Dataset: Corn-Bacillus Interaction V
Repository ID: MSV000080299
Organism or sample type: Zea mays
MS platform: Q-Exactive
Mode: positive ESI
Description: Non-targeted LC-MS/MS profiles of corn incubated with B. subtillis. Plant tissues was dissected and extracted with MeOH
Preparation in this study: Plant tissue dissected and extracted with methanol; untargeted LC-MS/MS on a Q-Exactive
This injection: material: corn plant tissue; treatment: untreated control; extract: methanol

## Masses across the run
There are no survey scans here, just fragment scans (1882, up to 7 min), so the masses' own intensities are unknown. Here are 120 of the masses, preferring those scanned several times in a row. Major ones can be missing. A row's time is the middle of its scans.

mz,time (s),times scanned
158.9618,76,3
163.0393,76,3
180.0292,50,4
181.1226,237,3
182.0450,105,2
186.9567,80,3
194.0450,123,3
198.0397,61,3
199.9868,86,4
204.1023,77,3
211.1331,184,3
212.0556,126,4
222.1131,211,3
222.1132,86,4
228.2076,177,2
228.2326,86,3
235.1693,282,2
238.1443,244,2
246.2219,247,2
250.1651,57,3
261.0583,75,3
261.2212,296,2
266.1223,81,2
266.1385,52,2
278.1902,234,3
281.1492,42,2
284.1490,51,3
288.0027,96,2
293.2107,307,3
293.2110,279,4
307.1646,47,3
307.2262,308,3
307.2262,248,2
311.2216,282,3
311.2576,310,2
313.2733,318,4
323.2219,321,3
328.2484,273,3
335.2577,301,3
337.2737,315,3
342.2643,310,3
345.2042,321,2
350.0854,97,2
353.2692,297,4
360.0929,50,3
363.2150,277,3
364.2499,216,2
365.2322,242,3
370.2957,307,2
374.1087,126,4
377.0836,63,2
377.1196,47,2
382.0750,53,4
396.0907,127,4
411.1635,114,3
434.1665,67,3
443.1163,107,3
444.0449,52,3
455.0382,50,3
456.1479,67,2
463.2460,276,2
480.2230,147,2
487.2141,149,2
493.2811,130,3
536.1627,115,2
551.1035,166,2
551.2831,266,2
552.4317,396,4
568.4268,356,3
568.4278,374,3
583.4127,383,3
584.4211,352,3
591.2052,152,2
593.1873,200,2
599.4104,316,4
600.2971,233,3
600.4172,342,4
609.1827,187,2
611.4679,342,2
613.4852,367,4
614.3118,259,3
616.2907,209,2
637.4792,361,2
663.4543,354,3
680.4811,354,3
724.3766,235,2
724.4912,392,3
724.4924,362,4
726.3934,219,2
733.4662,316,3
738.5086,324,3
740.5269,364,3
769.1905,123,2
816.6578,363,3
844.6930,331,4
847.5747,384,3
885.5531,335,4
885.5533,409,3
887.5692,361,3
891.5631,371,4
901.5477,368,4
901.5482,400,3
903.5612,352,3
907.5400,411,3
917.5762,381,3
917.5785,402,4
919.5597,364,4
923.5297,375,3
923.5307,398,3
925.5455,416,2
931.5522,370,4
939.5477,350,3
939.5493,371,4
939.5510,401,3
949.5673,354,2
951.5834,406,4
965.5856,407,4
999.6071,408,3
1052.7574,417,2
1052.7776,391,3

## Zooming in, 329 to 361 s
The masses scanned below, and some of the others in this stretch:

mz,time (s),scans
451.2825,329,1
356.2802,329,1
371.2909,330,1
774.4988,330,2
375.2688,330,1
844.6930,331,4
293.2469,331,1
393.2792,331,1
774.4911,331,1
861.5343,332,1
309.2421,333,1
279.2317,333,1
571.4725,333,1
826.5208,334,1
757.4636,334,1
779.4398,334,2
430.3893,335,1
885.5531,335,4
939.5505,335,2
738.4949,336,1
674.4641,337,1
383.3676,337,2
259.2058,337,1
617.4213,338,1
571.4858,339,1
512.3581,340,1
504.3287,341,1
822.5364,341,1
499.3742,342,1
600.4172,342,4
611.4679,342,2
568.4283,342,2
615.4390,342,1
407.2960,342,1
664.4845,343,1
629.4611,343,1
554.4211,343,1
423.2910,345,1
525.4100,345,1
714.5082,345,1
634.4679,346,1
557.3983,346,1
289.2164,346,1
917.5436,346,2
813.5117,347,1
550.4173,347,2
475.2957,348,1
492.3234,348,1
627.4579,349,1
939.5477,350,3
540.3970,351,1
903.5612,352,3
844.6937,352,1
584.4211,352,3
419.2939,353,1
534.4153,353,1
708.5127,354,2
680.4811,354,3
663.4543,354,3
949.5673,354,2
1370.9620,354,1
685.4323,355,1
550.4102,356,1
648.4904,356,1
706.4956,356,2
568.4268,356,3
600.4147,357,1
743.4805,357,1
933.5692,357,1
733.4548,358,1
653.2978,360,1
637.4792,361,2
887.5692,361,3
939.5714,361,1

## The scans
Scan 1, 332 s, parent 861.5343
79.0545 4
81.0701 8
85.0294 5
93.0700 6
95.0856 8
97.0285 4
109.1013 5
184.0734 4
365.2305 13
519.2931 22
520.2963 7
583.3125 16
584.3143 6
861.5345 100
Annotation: C46H78NaO13+; most likely C46H78O13 as [M+Na]+. No structure assigned.
Peaks:
- m/z 861.5345 C46H78NaO13+ (precursor)
- m/z 583.3125 C30H47O11+
- m/z 365.2305 C19H34NaO5+
- m/z 109.1013 C8H13+
- m/z 97.0285 C5H5O2+
- m/z 95.0856 C7H11+
- m/z 93.0700 C7H9+
- m/z 85.0294 C4H5O2+
- m/z 81.0701 C6H9+
- m/z 79.0545 C6H7+

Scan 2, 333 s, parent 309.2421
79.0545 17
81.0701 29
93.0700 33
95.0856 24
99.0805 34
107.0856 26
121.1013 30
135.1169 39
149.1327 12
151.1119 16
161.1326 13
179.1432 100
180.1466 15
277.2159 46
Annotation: Tentatively the lipid FA 18:3;O methyl ester (C19H32O3, [M+H]+).
Peaks:
- m/z 277.2159 C18H29O2+ loss of CH4O
- m/z 179.1432 C12H19O+
- m/z 161.1326 C12H17+
- m/z 151.1119 C10H15O+
- m/z 149.1327 C11H17+
- m/z 135.1169 C10H15+
- m/z 121.1013 C9H13+
- m/z 107.0856 C8H11+
- m/z 99.0805 C6H11O+
- m/z 95.0856 C7H11+
- m/z 93.0700 C7H9+
- m/z 81.0701 C6H9+
- m/z 79.0545 C6H7+

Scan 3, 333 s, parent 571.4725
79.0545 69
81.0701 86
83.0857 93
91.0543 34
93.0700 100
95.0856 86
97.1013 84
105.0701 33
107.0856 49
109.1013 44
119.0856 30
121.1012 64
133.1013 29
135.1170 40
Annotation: Ion formula probably C37H63O4+.
Peaks:
- m/z 135.1170 C10H15+
- m/z 133.1013 C10H13+
- m/z 121.1012 C9H13+
- m/z 119.0856 C9H11+
- m/z 109.1013 C8H13+
- m/z 107.0856 C8H11+
- m/z 105.0701 C8H9+
- m/z 97.1013 C7H13+
- m/z 95.0856 C7H11+
- m/z 93.0700 C7H9+
- m/z 91.0543 C7H7+
- m/z 83.0857 C6H11+
- m/z 81.0701 C6H9+
- m/z 79.0545 C6H7+

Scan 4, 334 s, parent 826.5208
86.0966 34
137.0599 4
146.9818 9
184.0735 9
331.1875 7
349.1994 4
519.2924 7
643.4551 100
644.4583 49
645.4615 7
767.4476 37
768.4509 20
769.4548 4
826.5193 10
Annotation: C42H78NNaO11P+; most likely C42H78NO11P as [M+Na]+. No structure assigned. Class: Glycerophospholipids.
Peaks:
- m/z 826.5193 C42H78NNaO11P+ (precursor)
- m/z 767.4476 C39H69NaO11P+ loss of C3H9N
- m/z 349.1994 C18H30NaO5+
- m/z 146.9818 C2H5NaO4P+
- m/z 137.0599 C8H9O2+
- m/z 86.0966 C5H12N+
Candidates for C42H78NO11P [M+Na]+, with the chance of each:
- CCCCCCCCCCCCCCCC(=O)OCC(COP(=O)([O-])OCC[N+](C)(C)C)OC(=O)CC=CCC1C(O)CC(O)C1C=CC(O)CCCCC: 15%
- CCCCCCCCCCCCCCCC(=O)OC(COC(=O)CC=CCC1C(O)CC(O)C1C=CC(O)CCCCC)COP(=O)([O-])OCC[N+](C)(C)C: 5%
- not listed: 80%

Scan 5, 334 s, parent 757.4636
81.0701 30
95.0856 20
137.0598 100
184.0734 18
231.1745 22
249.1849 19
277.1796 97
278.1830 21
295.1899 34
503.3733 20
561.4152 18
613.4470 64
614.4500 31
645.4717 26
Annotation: Tentative formulas, best first: C42H65N2O10+ 0.18. By mass alone: 95.0856 C7H11+, 81.0701 C6H9+.

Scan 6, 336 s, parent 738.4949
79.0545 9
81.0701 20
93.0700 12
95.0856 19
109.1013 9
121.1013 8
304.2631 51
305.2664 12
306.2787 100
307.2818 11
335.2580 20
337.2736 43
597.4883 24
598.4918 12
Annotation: By mass alone: 121.1013 C9H13+, 109.1013 C8H13+, 95.0856 C7H11+, 93.0700 C7H9+, 81.0701 C6H9+, 79.0545 C6H7+.

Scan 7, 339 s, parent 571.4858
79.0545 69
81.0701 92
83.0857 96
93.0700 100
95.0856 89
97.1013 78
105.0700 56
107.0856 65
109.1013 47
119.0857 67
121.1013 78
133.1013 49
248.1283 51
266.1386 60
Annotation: Tentative formulas, best first: C41H63O+ 0.10. By mass alone: 133.1013 C10H13+, 121.1013 C9H13+, 119.0857 C9H11+, 109.1013 C8H13+, 107.0856 C8H11+, 105.0700 C8H9+, 97.1013 C7H13+, 95.0856 C7H11+, 93.0700 C7H9+, 83.0857 C6H11+, 81.0701 C6H9+, 79.0545 C6H7+.

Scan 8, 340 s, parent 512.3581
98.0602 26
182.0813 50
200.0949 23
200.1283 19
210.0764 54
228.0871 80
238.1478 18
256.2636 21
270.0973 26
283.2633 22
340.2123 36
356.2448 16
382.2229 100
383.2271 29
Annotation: C28H50NO7+; most likely C28H49NO7 as [M+H]+. No structure assigned. A better scan would help confirm this.
Peaks:
- m/z 382.2229 C20H32NO6+
- m/z 356.2448 C19H34NO5+
- m/z 340.2123 C18H30NO5+
- m/z 283.2633 C18H35O2+
- m/z 270.0973 C12H16NO6+
- m/z 256.2636 C16H34NO+
- m/z 228.0871 C10H14NO5+
- m/z 210.0764 C10H12NO4+
- m/z 200.1283 C10H18NO3+
- m/z 182.0813 C9H12NO3+
- m/z 98.0602 C5H8NO+

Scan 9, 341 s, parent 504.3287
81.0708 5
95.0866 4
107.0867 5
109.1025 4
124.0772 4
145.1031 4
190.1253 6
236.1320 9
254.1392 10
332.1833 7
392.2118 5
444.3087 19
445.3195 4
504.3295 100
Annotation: Ion formula probably C27H47NNaO6+.

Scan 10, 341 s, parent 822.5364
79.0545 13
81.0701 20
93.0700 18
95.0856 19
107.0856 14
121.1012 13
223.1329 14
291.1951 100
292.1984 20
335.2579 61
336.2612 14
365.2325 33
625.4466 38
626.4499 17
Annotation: C45H76NO12+; most likely C45H72O12 as [M+NH4]+. No structure assigned.
Peaks:
- m/z 625.4466 C39H61O6+
- m/z 365.2325 C21H33O5+
- m/z 335.2579 C21H35O3+
- m/z 291.1951 C18H27O3+
- m/z 223.1329 C13H19O3+
- m/z 121.1012 C9H13+
- m/z 107.0856 C8H11+
- m/z 95.0856 C7H11+
- m/z 93.0700 C7H9+
- m/z 81.0701 C6H9+
- m/z 79.0545 C6H7+

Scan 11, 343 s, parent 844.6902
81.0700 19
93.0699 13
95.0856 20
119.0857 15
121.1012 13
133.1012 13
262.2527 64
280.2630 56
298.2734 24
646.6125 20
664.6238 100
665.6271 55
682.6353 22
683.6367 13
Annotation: Tentatively the lipid HexCer 42:1;O4 (C48H93NO10, [M+H]+).
Peaks:
- m/z 683.6367 C46H83O3+
- m/z 682.6353 C42H84NO5+
- m/z 664.6238 C42H82NO4+
- m/z 646.6125 C42H80NO3+
- m/z 298.2734 C18H36NO2+
- m/z 280.2630 C18H34NO+
- m/z 262.2527 C18H32N+
- m/z 133.1012 C10H13+
- m/z 121.1012 C9H13+
- m/z 119.0857 C9H11+
- m/z 95.0856 C7H11+
- m/z 93.0699 C7H9+
- m/z 81.0700 C6H9+

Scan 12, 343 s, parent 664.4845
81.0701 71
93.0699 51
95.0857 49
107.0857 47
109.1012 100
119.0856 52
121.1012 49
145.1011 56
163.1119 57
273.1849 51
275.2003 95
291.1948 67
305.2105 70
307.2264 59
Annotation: Tentative formulas, best first: C42H67NO3P+ 0.24. By mass alone: 163.1119 C11H15O+, 145.1011 C11H13+, 121.1012 C9H13+, 119.0856 C9H11+, 109.1012 C8H13+, 107.0857 C8H11+, 95.0857 C7H11+, 93.0699 C7H9+, 81.0701 C6H9+.

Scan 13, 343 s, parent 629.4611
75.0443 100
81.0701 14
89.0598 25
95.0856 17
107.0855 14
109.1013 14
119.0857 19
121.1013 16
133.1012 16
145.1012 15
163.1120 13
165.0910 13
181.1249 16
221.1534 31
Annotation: Tentative formulas, best first: C35H65O9+ 0.45. By mass alone: 163.1120 C11H15O+, 145.1012 C11H13+, 133.1012 C10H13+, 121.1013 C9H13+, 119.0857 C9H11+, 109.1013 C8H13+, 107.0855 C8H11+, 95.0856 C7H11+, 89.0598 C4H9O2+, 81.0701 C6H9+, 75.0443 C3H7O2+. Commonly read as 89.0598 (polyethylene glycol unit), though other structures fit.

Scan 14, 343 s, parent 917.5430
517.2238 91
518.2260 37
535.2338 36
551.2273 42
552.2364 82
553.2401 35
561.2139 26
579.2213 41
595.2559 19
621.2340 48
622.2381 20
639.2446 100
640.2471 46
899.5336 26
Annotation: C55H73N4O8+; most likely C55H72N4O8 as [M+H]+. No structure assigned.
Peaks:
- m/z 899.5336 C55H71N4O7+ loss of H2O
- m/z 639.2446 C35H35N4O8+
- m/z 621.2340 C35H33N4O7+
- m/z 595.2559 C34H35N4O6+
- m/z 561.2139 C33H29N4O5+

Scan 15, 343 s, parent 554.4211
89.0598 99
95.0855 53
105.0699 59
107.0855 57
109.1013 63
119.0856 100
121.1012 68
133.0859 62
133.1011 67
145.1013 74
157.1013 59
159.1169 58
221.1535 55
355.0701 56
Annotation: Ion formula probably C35H56NO4+. A better scan would help confirm this.
Peaks:
- m/z 221.1535 C14H21O2+
- m/z 159.1169 C12H15+
- m/z 157.1013 C12H13+
- m/z 145.1013 C11H13+
- m/z 133.1011 C10H13+
- m/z 121.1012 C9H13+
- m/z 119.0856 C9H11+
- m/z 109.1013 C8H13+
- m/z 107.0855 C8H11+
- m/z 105.0699 C8H9+
- m/z 95.0855 C7H11+

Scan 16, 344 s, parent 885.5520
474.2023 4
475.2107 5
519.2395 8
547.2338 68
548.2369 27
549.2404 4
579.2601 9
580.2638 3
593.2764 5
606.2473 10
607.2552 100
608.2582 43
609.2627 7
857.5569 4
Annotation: C55H73N4O6+; most likely C55H72N4O6 as [M+H]+. No structure assigned. Class: Tetrapyrroles and derivatives.
Peaks:
- m/z 857.5569 C54H73N4O5+ loss of CO
- m/z 607.2552 C35H35N4O6+
- m/z 606.2473 C35H34N4O6+•
- m/z 593.2764 C35H37N4O5+
- m/z 579.2601 C34H35N4O5+
- m/z 547.2338 C33H31N4O4+
- m/z 519.2395 C32H31N4O3+

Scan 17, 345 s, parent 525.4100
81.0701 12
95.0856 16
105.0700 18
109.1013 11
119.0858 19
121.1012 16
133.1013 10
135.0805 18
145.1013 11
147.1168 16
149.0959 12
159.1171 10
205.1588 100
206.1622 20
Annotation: Tentative formulas, best first: C26H57N2O8+ 0.15. By mass alone: 159.1171 C12H15+, 147.1168 C11H15+, 145.1013 C11H13+, 135.0805 C9H11O+, 133.1013 C10H13+, 121.1012 C9H13+, 119.0858 C9H11+, 109.1013 C8H13+, 105.0700 C8H9+, 95.0856 C7H11+, 81.0701 C6H9+.

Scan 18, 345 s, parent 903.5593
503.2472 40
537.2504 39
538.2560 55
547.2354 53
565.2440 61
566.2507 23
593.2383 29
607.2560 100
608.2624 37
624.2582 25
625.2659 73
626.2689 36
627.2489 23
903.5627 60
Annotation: Ion formula probably C55H75N4O7+. A better scan would help confirm this.
Peaks:
- m/z 903.5627 C55H75N4O7+ (precursor)
- m/z 625.2659 C35H37N4O7+
- m/z 624.2582 C35H36N4O7+•
- m/z 607.2560 C35H35N4O6+
- m/z 593.2383 C34H33N4O6+
- m/z 566.2507 C33H34N4O5+•
- m/z 565.2440 C33H33N4O5+
- m/z 547.2354 C33H31N4O4+
- m/z 538.2560 C29H36N3O7+
- m/z 537.2504 C32H33N4O4+
- m/z 503.2472 C34H33NO3+•
Candidates for C55H74N4O7 [M+H]+, with the chance of each:
- C=Cc1c(C)c2cc3nc(c4c5nc(cc6[nH]c(cc1[nH]2)c(C)c6CC)C(C)=C5C(=O)OC4(O)C(=O)OC)C(CCC(=O)OCC=C(C)CCCC(C)CCCC(C)CCCC(C)C)C3C: 7%
- CCC1=C(C)C2=NC1=CC1=C(C)C3=C(O)C(O)(C(=O)OC)C(=C4NC(=CC5=NC(=C2)C(C(C)=O)=C5C)C(C)C4CCC(=O)OCC=C(C)CCCC(C)CCCC(C)CCCC(C)C)C3=N1: 4%
- not listed: 89%

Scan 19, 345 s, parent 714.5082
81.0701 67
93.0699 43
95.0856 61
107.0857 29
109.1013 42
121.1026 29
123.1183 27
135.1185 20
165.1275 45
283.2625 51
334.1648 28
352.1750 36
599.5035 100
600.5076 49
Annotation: Ion formula probably C39H73NO8P+.
Peaks:
- m/z 334.1648 C18H24NO5+
- m/z 283.2625 C18H35O2+
- m/z 165.1275 C11H17O+
- m/z 109.1013 C8H13+
- m/z 107.0857 C8H11+
- m/z 95.0856 C7H11+
- m/z 93.0699 C7H9+
- m/z 81.0701 C6H9+

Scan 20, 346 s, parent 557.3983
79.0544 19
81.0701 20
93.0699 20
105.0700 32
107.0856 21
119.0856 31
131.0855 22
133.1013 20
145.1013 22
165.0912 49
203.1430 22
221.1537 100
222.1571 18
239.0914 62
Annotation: Tentative formulas, best first: C31H58O6P+ 0.26; C30H57N2O5S+ 0.19. By mass alone: 145.1013 C11H13+, 133.1013 C10H13+, 131.0855 C10H11+, 119.0856 C9H11+, 107.0856 C8H11+, 105.0700 C8H9+, 93.0699 C7H9+, 81.0701 C6H9+, 79.0544 C6H7+.

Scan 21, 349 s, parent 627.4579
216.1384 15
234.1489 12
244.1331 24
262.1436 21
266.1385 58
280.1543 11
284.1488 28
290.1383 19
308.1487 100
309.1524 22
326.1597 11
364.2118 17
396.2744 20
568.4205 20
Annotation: Ion formula probably C34H63N2O8+.
Peaks:
- m/z 568.4205 C32H58NO7+ loss of C2H5NO
- m/z 396.2744 C22H38NO5+
- m/z 326.1597 C16H24NO6+
- m/z 308.1487 C16H22NO5+
- m/z 290.1383 C16H20NO4+
- m/z 284.1488 C14H22NO5+
- m/z 280.1543 C15H22NO4+
- m/z 266.1385 C14H20NO4+
- m/z 262.1436 C15H20NO3+
- m/z 244.1331 C15H18NO2+
- m/z 234.1489 C14H20NO2+
- m/z 216.1384 C14H18NO+

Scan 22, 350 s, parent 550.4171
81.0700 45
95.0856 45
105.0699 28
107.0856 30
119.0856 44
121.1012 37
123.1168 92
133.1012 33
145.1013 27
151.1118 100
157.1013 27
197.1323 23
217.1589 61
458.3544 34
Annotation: By mass alone: 157.1013 C12H13+, 151.1118 C10H15O+, 145.1013 C11H13+, 133.1012 C10H13+, 123.1168 C9H15+, 121.1012 C9H13+, 119.0856 C9H11+, 107.0856 C8H11+, 105.0699 C8H9+, 95.0856 C7H11+, 81.0700 C6H9+.

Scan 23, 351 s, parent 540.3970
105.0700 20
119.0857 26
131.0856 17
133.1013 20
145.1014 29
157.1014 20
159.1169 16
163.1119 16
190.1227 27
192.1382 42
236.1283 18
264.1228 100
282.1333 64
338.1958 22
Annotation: By mass alone: 163.1119 C11H15O+, 159.1169 C12H15+, 157.1014 C12H13+, 145.1014 C11H13+, 133.1013 C10H13+, 131.0856 C10H11+, 119.0857 C9H11+, 105.0700 C8H9+.

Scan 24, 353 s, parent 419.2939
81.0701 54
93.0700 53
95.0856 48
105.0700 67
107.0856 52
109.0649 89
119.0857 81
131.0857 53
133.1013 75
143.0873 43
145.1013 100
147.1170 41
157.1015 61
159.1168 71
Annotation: Ion formula probably C29H39O2+.
Peaks:
- m/z 159.1168 C12H15+
- m/z 157.1015 C12H13+
- m/z 147.1170 C11H15+
- m/z 145.1013 C11H13+
- m/z 133.1013 C10H13+
- m/z 131.0857 C10H11+
- m/z 119.0857 C9H11+
- m/z 109.0649 C7H9O+
- m/z 107.0856 C8H11+
- m/z 105.0700 C8H9+
- m/z 95.0856 C7H11+
- m/z 93.0700 C7H9+
- m/z 81.0701 C6H9+

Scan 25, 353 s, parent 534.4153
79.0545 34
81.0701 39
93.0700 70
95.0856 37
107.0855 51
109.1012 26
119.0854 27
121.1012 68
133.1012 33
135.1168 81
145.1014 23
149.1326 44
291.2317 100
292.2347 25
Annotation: Ion formula probably C32H56NO5+.
Peaks:
- m/z 291.2317 C19H31O2+
- m/z 149.1326 C11H17+
- m/z 145.1014 C11H13+
- m/z 135.1168 C10H15+
- m/z 133.1012 C10H13+
- m/z 121.1012 C9H13+
- m/z 119.0854 C9H11+
- m/z 109.1012 C8H13+
- m/z 107.0855 C8H11+
- m/z 95.0856 C7H11+
- m/z 93.0700 C7H9+
- m/z 81.0701 C6H9+
- m/z 79.0545 C6H7+

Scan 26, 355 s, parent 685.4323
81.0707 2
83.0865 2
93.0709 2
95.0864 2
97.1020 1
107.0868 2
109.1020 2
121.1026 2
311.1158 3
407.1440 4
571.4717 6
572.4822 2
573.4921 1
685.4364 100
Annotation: Ion formula probably C42H63NaO4P+. This ion alone may not settle the call.

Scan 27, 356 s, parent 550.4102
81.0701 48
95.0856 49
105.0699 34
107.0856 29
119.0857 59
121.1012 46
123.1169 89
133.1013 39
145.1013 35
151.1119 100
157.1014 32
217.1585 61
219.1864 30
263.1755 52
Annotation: Tentatively alisol A 24-acetate, CC(=O)OC(C(O)CC(C)C1=C2CC(O)C3C4(C)CCC(=O)C(C)(C)C4CCC3(C)C2(C)CC1)C(C)(C)O or a related isomer (C32H52O6, [M+NH4]+). Class: Prenol lipids.
Peaks:
- m/z 217.1585 C15H21O+
- m/z 157.1014 C12H13+
- m/z 151.1119 C10H15O+
- m/z 145.1013 C11H13+
- m/z 133.1013 C10H13+
- m/z 123.1169 C9H15+
- m/z 121.1012 C9H13+
- m/z 119.0857 C9H11+
- m/z 107.0856 C8H11+
- m/z 105.0699 C8H9+
- m/z 95.0856 C7H11+
- m/z 81.0701 C6H9+
Candidates for C32H52O6 [M+NH4]+, with the chance of each:
- alisol A 24-acetate, CC(=O)OC(C(O)CC(C)C1=C2CC(O)C3C4(C)CCC(=O)C(C)(C)C4CCC3(C)C2(C)CC1)C(C)(C)O: 19%
- not listed: 81%

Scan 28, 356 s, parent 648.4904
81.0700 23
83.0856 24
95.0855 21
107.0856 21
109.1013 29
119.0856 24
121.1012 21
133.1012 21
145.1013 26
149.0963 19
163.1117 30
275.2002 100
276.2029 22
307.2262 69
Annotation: By mass alone: 149.0963 C10H13O+, 145.1013 C11H13+, 133.1012 C10H13+, 121.1012 C9H13+, 119.0856 C9H11+, 109.1013 C8H13+, 107.0856 C8H11+, 95.0855 C7H11+, 83.0856 C6H11+, 81.0700 C6H9+.

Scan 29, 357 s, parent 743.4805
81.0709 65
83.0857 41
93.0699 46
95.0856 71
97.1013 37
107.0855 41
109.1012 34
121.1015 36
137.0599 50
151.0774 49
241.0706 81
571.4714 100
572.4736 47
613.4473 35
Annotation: Ion formula probably C38H73NaO10P+. The call may need more than this one scan.
Peaks:
- m/z 241.0706 C11H13O6+
- m/z 137.0599 C8H9O2+
- m/z 121.1015 C9H13+
- m/z 109.1012 C8H13+
- m/z 107.0855 C8H11+
- m/z 97.1013 C7H13+
- m/z 95.0856 C7H11+
- m/z 93.0699 C7H9+
- m/z 83.0857 C6H11+
- m/z 81.0709 C6H9+

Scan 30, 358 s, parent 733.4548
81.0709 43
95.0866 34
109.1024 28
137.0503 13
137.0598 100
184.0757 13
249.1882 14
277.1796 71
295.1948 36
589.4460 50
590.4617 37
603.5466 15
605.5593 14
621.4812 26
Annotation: Unknown.

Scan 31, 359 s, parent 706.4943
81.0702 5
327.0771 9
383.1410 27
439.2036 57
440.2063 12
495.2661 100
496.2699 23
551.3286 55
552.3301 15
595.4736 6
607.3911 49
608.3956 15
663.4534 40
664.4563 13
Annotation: Tentative formulas, best first: C37H74NO7P2+ 0.27. By mass alone: 81.0702 C6H9+.

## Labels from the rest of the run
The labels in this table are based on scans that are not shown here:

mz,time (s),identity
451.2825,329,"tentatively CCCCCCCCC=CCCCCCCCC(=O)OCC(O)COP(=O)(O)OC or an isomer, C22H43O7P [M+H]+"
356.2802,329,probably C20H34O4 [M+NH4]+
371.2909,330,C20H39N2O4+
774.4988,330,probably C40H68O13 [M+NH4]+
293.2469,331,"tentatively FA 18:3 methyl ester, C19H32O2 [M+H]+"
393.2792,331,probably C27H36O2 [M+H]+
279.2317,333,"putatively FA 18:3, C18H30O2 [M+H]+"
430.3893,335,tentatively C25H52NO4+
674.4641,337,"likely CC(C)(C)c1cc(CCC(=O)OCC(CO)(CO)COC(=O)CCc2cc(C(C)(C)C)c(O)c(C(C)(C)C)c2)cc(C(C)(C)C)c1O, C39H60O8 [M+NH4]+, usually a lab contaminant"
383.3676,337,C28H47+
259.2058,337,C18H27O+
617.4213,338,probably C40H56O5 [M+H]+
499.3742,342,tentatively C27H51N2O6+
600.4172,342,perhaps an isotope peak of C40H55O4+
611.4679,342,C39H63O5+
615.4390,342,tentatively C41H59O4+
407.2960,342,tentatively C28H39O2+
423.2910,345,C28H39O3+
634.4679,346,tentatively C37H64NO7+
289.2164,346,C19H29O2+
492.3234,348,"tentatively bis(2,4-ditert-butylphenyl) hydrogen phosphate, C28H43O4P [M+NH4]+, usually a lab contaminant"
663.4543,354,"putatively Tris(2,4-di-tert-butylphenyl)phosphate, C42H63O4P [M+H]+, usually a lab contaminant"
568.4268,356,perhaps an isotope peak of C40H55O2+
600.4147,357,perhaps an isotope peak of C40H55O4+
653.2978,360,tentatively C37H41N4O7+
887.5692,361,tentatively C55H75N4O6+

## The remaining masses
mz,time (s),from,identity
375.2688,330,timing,probably [M+H-H2O]+ of the molecule that gives 393.2792 (C27H36O2)
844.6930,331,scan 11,"tentatively HexCer 42:1;O4, C48H93NO10 [M+H]+"
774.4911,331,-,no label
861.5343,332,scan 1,probably C46H78O13 [M+Na]+
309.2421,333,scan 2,"tentatively FA 18:3;O methyl ester, C19H32O3 [M+H]+"
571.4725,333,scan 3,tentatively C37H63O4+
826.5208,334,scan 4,probably C42H78NO11P [M+Na]+
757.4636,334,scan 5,no label
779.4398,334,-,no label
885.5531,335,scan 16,probably C55H72N4O6 [M+H]+
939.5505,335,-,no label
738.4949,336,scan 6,no label
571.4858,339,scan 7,no label
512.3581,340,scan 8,probably C28H49NO7 [M+H]+
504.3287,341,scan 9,tentatively C27H47NNaO6+
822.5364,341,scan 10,probably C45H72O12 [M+NH4]+
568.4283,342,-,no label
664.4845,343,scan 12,no label
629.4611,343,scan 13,no label
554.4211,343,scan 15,tentatively C35H56NO4+
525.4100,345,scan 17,no label
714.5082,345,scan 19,tentatively C39H73NO8P+
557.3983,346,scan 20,no label
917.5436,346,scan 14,probably C55H72N4O8 [M+H]+
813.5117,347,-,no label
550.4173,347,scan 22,no label
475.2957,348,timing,"probably [M+H]+ of the molecule that gives 492.3234 (C28H43O4P), usually a lab contaminant"
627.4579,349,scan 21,tentatively C34H63N2O8+
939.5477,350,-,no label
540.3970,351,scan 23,no label
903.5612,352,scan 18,tentatively C55H75N4O7+
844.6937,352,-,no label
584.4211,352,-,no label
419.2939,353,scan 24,tentatively C29H39O2+
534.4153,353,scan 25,tentatively C32H56NO5+
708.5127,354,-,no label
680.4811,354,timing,"probably [M+NH4]+ of the molecule that gives 663.4543 (putatively Tris(2,4-di-tert-butylphenyl)phosphate), usually a lab contaminant"
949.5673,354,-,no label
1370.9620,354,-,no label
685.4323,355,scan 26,tentatively C42H63NaO4P+
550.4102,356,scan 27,"tentatively alisol A 24-acetate or an isomer, C32H52O6 [M+NH4]+"
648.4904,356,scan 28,no label
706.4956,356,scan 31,no label
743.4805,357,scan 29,tentatively C38H73NaO10P+
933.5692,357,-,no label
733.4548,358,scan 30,no label
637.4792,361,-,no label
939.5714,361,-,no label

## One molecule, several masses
- At 331 s, 2 masses probably come from one molecule, C27H36O2: 393.2792 [M+H]+ and 375.2688 [M+H-H2O]+.
- At 348 s, 2 masses probably come from one molecule, tentatively bis(2,4-ditert-butylphenyl) hydrogen phosphate (C28H43O4P), usually a lab contaminant: 492.3234 [M+NH4]+ and 475.2957 [M+H]+.
- At 354 s, 2 masses probably come from one molecule, putatively Tris(2,4-di-tert-butylphenyl)phosphate (C42H63O4P), usually a lab contaminant: 663.4543 [M+H]+ and 680.4811 [M+NH4]+.